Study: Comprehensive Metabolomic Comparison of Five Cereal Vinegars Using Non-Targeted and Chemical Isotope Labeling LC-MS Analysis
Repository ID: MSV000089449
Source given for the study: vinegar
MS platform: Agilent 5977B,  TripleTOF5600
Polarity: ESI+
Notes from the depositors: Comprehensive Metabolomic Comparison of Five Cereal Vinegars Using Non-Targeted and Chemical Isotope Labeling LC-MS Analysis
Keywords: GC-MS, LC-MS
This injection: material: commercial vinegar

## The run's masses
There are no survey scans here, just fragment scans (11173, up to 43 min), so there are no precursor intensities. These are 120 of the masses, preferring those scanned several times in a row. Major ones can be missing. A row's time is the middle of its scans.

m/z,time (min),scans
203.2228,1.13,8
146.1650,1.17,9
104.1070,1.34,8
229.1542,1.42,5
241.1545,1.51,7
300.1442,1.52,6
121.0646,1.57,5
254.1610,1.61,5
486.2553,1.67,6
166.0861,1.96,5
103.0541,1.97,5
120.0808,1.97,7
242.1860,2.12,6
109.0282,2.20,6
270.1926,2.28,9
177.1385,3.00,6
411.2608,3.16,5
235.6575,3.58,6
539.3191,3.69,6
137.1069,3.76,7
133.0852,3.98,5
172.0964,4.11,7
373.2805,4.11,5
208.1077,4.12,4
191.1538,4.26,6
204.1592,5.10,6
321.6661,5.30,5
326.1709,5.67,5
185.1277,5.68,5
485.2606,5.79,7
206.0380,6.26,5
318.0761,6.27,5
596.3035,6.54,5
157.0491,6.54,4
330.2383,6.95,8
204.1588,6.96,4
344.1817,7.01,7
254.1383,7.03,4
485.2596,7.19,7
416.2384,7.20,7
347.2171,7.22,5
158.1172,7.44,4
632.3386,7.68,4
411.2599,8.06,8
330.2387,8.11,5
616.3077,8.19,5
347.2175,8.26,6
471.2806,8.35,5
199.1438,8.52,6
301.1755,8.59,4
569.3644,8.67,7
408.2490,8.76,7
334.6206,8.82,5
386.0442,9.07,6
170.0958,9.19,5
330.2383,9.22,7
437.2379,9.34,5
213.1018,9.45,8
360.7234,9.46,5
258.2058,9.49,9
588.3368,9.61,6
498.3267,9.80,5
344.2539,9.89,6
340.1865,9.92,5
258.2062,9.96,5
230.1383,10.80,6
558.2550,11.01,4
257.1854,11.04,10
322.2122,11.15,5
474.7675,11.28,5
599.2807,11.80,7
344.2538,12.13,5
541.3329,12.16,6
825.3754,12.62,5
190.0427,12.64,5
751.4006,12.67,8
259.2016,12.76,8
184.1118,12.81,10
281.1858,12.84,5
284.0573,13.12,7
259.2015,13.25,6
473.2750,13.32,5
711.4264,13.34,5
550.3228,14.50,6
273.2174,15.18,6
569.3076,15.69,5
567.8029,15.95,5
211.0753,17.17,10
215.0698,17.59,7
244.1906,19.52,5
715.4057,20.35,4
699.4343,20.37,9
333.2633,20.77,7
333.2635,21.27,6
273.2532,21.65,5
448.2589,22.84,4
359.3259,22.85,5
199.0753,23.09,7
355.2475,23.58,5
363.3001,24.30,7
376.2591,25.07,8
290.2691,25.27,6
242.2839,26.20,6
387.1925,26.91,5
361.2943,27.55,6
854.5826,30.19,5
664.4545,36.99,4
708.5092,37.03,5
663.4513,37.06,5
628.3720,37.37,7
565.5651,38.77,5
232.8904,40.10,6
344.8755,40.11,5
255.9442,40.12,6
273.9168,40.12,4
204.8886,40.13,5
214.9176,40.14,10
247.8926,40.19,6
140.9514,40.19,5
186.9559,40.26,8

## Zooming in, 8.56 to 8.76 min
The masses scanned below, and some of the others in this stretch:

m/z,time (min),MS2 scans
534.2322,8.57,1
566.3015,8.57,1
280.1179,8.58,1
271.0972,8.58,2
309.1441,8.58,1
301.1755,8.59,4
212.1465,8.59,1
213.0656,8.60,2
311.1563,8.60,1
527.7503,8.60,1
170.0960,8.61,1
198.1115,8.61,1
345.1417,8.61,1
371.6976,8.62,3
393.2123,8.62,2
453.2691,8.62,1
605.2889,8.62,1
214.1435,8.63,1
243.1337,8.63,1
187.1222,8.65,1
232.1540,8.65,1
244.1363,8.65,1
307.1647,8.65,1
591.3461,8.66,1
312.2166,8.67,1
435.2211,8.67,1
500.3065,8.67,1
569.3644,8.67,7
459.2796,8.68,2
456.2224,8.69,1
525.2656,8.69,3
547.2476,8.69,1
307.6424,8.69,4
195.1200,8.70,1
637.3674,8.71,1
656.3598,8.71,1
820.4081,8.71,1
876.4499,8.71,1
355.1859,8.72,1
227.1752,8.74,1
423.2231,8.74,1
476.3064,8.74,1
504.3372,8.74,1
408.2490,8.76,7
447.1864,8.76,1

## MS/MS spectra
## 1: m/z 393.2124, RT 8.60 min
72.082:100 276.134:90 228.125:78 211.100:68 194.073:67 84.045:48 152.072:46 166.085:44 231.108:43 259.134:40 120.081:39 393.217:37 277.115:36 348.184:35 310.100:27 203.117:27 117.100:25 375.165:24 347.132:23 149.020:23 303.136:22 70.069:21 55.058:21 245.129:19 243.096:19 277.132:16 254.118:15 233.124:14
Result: Ion formula probably C19H29N4O5+.
Ranked candidates for C19H28N4O5 [M+H]+:
Val-Gln-Phe, CC(C)C(N)C(=O)NC(CCC(N)=O)C(=O)NC(Cc1ccccc1)C(=O)O (8%)
CC(C)C(N)C(=O)NC(=O)CCC(N)C(=O)NC(Cc1ccccc1)C(=O)O (in silico) (5%)
Gln-Val-Phe, CC(C)C(NC(=O)C(N)CCC(N)=O)C(=O)NC(Cc1ccccc1)C(=O)O (4%)
other (83%)
Annotated peaks:
72.082: C4H10N+
84.045: C4H6NO+
120.081: C8H10N+
149.020: C3H5N2O5+
194.073: C14H10O+•
203.117: C12H15N2O+
228.125: C14H16N2O+•
231.108: C8H15N4O4+
233.124: C8H17N4O4+
243.096: C10H15N2O5+
245.129: C14H17N2O2+
254.118: C16H16NO2+
259.134: C16H19O3+
276.134: C14H18N3O3+
393.217: C19H29N4O5+ (precursor)

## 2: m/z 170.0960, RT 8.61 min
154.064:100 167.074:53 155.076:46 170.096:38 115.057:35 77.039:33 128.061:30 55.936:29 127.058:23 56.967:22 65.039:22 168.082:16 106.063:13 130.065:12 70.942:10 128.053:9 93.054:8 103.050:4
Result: Ion formula probably C12H12N+. This spectrum alone may not be enough to confirm it.

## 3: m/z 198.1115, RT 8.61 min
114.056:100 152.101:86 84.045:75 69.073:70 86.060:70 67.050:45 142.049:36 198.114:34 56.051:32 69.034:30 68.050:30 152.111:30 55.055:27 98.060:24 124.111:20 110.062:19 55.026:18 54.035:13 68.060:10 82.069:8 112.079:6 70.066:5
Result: Ion formula C10H16NO3+; adduct and structure open.
Ranked candidates for C10H15NO3 [M+H]+:
1-(3-methylbut-3-enyl)-5-oxopyrrolidine-2-carboxylic acid, C=C(C)CCN1C(=O)CCC1C(=O)O (11%)
5-oxo-1-pent-4-enylpyrrolidine-2-carboxylic acid, C=CCCCN1C(=O)CCC1C(=O)O (10%)
1,6-octadienoylglycine, CC=CCCCC(C=O)=NCC(=O)O (8%)
other (71%)
Annotated peaks:
54.035: C3H4N+
55.055: C4H7+
68.050: C4H6N+
69.034: C4H5O+
70.066: C4H8N+
84.045: C4H6NO+
86.060: C4H8NO+
98.060: C5H8NO+
114.056: C5H8NO2+ (loss of C5H8O)
124.111: C8H14N+ (loss of C2H2O3)
142.049: C6H8NO3+ (loss of C4H8)
198.114: C10H16NO3+ (precursor)

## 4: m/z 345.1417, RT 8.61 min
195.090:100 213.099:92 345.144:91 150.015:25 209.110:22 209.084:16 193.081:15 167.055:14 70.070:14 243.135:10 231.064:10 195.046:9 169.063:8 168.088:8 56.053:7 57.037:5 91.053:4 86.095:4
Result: Likely formula C18H20N2O5 ([M+H]+, ion C18H21N2O5+).
Ranked candidates for C18H20N2O5 [M+H]+:
OC1COC(OCCc2nccc3c2[nH]c2ccccc23)C(O)C1O (in silico) (13%)
other (87%)
Annotated peaks:
168.088: C5H14NO5+
193.081: C6H13N2O5+
195.046: C13H7O2+
195.090: C10H13NO3+•
209.084: C14H11NO+•
213.099: C10H15NO4+•
231.064: C13H11O4+
345.144: C18H21N2O5+ (precursor)

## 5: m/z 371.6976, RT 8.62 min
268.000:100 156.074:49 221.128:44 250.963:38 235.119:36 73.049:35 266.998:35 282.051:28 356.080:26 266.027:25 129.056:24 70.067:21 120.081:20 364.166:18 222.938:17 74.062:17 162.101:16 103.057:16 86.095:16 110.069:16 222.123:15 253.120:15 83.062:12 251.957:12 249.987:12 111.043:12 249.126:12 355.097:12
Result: Low-mass fragments fit 120.081 C8H10N+, 83.062 C4H7N2+. Often a marker: 120.081 (phenylalanine immonium); isomers are possible. Formula: undetermined. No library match.

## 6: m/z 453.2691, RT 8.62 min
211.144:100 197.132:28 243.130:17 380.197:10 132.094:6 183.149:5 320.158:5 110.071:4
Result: Ion formula probably C22H37N4O6+.
Annotated peaks:
110.071: C5H8N3+
183.149: C10H19N2O+
197.132: C15H17+
211.144: C11H19N2O2+
243.130: C6H19N4O6+
380.197: C19H28N2O6+•

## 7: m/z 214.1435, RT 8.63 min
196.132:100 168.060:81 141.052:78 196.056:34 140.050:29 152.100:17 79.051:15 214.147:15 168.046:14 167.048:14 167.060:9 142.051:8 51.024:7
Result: Ion formula probably C11H20NO3+. Some main peaks are unassigned, so the spectrum may be mixed.

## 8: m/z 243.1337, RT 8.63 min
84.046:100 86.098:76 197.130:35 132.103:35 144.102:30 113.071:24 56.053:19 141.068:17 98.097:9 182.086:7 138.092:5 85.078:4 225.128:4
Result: Ion formula C11H19N2O4+; adduct and structure open. Class: Carboxylic acids and derivatives.
Annotated peaks:
84.046: C4H6NO+
98.097: C6H12N+
113.071: C5H9N2O+
132.103: C6H14NO2+
138.092: C8H12NO+
144.102: C7H14NO2+ (loss of C4H5NO2)
197.130: C10H17N2O2+ (loss of CH2O2)

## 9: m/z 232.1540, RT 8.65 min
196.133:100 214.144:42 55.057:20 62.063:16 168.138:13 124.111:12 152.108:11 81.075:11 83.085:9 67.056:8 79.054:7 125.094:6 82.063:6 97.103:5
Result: Ion formula C11H22NO4+; adduct and structure open.
Annotated peaks:
79.054: C6H7+
83.085: C6H11+
124.111: C8H14N+
152.108: C9H14NO+
168.138: C10H18NO+ (loss of CH2O2 + H2O)
196.133: C11H18NO2+ (loss of 2 H2O)
214.144: C11H20NO3+ (loss of H2O)

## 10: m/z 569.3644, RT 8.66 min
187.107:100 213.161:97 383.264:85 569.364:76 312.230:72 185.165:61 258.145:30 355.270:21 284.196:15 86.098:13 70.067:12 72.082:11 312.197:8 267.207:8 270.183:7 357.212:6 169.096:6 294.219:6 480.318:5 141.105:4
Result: Likely formula C27H48N6O7 ([M+H]+, ion C27H49N6O7+). Class: Polypeptides.
Annotated peaks:
72.082: C4H10N+
185.165: C10H21N2O+
187.107: C8H15N2O3+
213.161: C11H21N2O2+
258.145: C11H20N3O4+
267.207: C15H27N2O2+
284.196: C14H26N3O3+
294.219: C16H28N3O2+
312.197: C20H26NO2+
312.230: C16H30N3O3+
355.270: C18H35N4O3+
357.212: C16H29N4O5+
480.318: C24H42N5O5+ (loss of C3H7NO2)
569.364: C27H49N6O7+ (precursor)

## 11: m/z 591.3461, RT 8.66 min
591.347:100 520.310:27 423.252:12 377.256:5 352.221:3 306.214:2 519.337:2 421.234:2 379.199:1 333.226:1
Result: Comes out with scan 10, and the two masses fit one molecule, C27H48N6O7, as [M+H]+ there and [M+Na]+ here. So this ion is probably C27H48N6NaO7+.

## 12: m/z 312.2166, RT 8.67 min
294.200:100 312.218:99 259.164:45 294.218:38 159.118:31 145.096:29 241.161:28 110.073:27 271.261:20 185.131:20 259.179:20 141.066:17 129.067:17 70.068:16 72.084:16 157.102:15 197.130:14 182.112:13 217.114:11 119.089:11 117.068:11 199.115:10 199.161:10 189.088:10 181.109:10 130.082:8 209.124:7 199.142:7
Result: Ion formula probably C17H30NO4+. Some main peaks are unassigned, so the spectrum may be mixed.

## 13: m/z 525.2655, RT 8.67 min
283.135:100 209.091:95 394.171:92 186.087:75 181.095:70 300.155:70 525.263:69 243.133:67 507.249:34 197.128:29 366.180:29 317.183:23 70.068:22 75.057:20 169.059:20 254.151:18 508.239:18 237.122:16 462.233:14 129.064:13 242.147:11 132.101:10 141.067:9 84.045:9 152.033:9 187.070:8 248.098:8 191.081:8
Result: Precursor loses NH3 to 508.239. Low-mass fragments fit 84.045 C4H6NO+. Formula: undetermined. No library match.

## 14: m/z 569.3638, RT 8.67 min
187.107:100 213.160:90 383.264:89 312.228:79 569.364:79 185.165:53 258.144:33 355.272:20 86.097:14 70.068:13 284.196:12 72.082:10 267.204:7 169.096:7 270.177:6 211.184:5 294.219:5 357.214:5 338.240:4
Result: Likely formula C27H48N6O7 ([M+H]+, ion C27H49N6O7+).
Annotated peaks:
86.097: C5H12N+
185.165: C10H21N2O+
187.107: C8H15N2O3+
213.160: C11H21N2O2+
258.144: C11H20N3O4+
267.204: C10H27N4O4+
270.177: C8H24N5O5+
294.219: C16H28N3O2+
312.228: C16H30N3O3+
338.240: C13H32N5O5+
355.272: C18H35N4O3+
357.214: C16H29N4O5+
569.364: C27H49N6O7+ (precursor)

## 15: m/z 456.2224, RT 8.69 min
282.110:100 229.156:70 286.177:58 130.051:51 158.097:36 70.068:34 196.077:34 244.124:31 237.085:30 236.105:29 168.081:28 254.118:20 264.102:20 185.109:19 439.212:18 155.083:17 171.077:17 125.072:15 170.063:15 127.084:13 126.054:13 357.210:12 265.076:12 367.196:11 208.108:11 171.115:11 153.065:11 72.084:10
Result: Low-mass fragments fit 158.097 C11H12N+, 130.051 C5H8NO3+. Formula: undetermined. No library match.

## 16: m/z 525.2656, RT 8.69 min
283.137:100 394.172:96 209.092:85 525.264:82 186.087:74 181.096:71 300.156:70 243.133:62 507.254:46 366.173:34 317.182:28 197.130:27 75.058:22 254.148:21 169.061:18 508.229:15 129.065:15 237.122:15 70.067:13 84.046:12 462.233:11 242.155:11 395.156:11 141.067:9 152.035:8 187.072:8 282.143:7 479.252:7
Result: Likely formula C23H36N6O8 ([M+H]+, ion C23H37N6O8+). Class: Polypeptides.
Annotated peaks:
129.065: C5H9N2O2+
141.067: C6H9N2O2+
152.035: C7H6NO3+
169.061: C7H9N2O3+
186.087: C7H12N3O3+
197.130: C10H17N2O2+
209.092: C10H13N2O3+
242.155: C16H20NO+
243.133: C11H19N2O4+
300.156: C13H22N3O5+
317.182: C13H25N4O5+
394.172: C17H24N5O6+
395.156: C17H23N4O7+
462.233: C22H32N5O6+ (loss of CH5NO2)
507.254: C23H35N6O7+ (loss of H2O)
525.264: C23H37N6O8+ (precursor)

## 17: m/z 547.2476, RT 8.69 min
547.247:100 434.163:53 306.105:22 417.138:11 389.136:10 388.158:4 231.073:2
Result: Appears at about the same time as scan 16, and the two masses fit one molecule, C23H36N6O8, as [M+H]+ there and [M+Na]+ here. That would make the ion C23H36N6NaO8+.
Annotated peaks:
388.158: C16H23N5NaO5+
417.138: C17H22N4NaO7+
434.163: C17H25N5NaO7+
547.247: C23H36N6NaO8+ (precursor)

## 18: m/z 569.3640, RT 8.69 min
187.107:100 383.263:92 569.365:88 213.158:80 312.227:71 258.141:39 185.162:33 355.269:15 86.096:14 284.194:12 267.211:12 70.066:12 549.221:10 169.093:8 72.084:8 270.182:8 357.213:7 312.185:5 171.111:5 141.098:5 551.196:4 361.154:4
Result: Likely formula C27H48N6O7 ([M+H]+, ion C27H49N6O7+).
Annotated peaks:
70.066: C4H8N+
86.096: C5H12N+
258.141: C6H20N5O6+
267.211: C20H27+
270.182: C13H24N3O3+
284.194: C9H26N5O5+
357.213: C16H29N4O5+
569.365: C27H49N6O7+ (precursor)

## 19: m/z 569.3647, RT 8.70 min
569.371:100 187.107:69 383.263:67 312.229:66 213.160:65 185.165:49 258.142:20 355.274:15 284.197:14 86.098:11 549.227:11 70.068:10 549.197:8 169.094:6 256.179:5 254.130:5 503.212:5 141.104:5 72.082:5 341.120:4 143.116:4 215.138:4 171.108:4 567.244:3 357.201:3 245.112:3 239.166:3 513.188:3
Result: Low-mass fragments fit 141.104 C7H13N2O+, 72.082 C4H10N+. Formula: undetermined. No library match.

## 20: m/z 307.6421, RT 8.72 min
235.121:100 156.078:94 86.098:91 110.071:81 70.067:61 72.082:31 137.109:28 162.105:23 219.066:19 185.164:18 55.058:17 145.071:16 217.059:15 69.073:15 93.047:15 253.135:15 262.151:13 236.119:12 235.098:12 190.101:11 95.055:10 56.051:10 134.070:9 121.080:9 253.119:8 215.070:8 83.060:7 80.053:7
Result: Low-mass fragments fit 86.098 C5H12N+, 83.060 C4H7N2+, 72.082 C4H10N+. Often a marker: 86.098 (leucine or isoleucine immonium); isomers are possible. Formula: undetermined. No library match.

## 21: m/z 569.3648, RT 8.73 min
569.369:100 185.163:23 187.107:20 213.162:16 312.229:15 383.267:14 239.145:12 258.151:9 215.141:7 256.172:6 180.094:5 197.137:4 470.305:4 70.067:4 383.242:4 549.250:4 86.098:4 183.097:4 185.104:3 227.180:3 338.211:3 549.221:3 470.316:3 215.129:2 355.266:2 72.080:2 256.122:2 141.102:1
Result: Likely formula C27H48N6O7 ([M+H]+, ion C27H49N6O7+). Class: Polypeptides. A better scan would help confirm this.
Annotated peaks:
72.080: C4H10N+
141.102: C7H13N2O+
180.094: C14H12+•
183.097: C5H15N2O5+
185.104: C7H13N4O2+
215.141: C10H19N2O3+
227.180: C17H23+
239.145: C6H19N6O4+
256.172: C17H22NO+
258.151: C16H20NO2+
312.229: C16H30N3O3+
338.211: C19H30O5+•
470.316: C26H40N5O3+
569.369: C27H49N6O7+ (precursor)

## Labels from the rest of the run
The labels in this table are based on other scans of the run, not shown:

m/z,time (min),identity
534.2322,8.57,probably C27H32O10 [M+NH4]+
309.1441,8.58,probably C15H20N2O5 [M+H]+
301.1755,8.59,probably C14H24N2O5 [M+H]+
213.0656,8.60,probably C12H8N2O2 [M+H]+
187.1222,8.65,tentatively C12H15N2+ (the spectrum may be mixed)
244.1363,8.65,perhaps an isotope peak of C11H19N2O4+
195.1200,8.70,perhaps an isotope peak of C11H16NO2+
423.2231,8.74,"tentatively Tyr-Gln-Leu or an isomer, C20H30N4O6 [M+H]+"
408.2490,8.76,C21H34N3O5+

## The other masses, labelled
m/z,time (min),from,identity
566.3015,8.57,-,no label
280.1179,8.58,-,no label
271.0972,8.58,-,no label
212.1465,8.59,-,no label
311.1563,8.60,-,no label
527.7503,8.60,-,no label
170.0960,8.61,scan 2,tentatively C12H12N+
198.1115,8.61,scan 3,C10H16NO3+
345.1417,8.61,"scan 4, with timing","probably C18H20N2O5 [M+H]+, though it may just be [M+2Na-H]+ of the molecule that gives 301.1755 (C14H24N2O5)"
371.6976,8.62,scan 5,no label
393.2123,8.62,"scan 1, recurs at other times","tentatively C19H29N4O5+ (perhaps background, or a peak's tail)"
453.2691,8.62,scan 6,tentatively C22H37N4O6+
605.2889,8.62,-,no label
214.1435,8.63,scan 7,tentatively C11H20NO3+ (the spectrum may be mixed)
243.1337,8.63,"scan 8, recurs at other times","C11H19N2O4+ (perhaps background, or a peak's tail)"
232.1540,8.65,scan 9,C11H22NO4+
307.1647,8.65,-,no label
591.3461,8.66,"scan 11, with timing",probably [M+Na]+ of the molecule that gives 569.3644 (C27H48N6O7)
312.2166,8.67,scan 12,tentatively C17H30NO4+ (the spectrum may be mixed)
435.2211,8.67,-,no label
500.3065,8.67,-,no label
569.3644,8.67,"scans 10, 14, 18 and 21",probably C27H48N6O7 [M+H]+
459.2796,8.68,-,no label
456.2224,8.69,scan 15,no label
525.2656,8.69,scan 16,probably C23H36N6O8 [M+H]+
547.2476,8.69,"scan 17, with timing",probably [M+Na]+ of the molecule that gives 525.2656 (C23H36N6O8)
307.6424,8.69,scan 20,no label
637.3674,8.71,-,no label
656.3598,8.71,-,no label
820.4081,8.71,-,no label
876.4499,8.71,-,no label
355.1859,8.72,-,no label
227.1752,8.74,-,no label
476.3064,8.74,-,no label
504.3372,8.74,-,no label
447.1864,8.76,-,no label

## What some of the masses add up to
- At 8.67 min, 2 masses probably come from one molecule, C27H48N6O7: 569.3644 [M+H]+ and 591.3461 [M+Na]+.
- At 8.69 min, 2 masses probably come from one molecule, C23H36N6O8: 525.2656 [M+H]+ and 547.2476 [M+Na]+.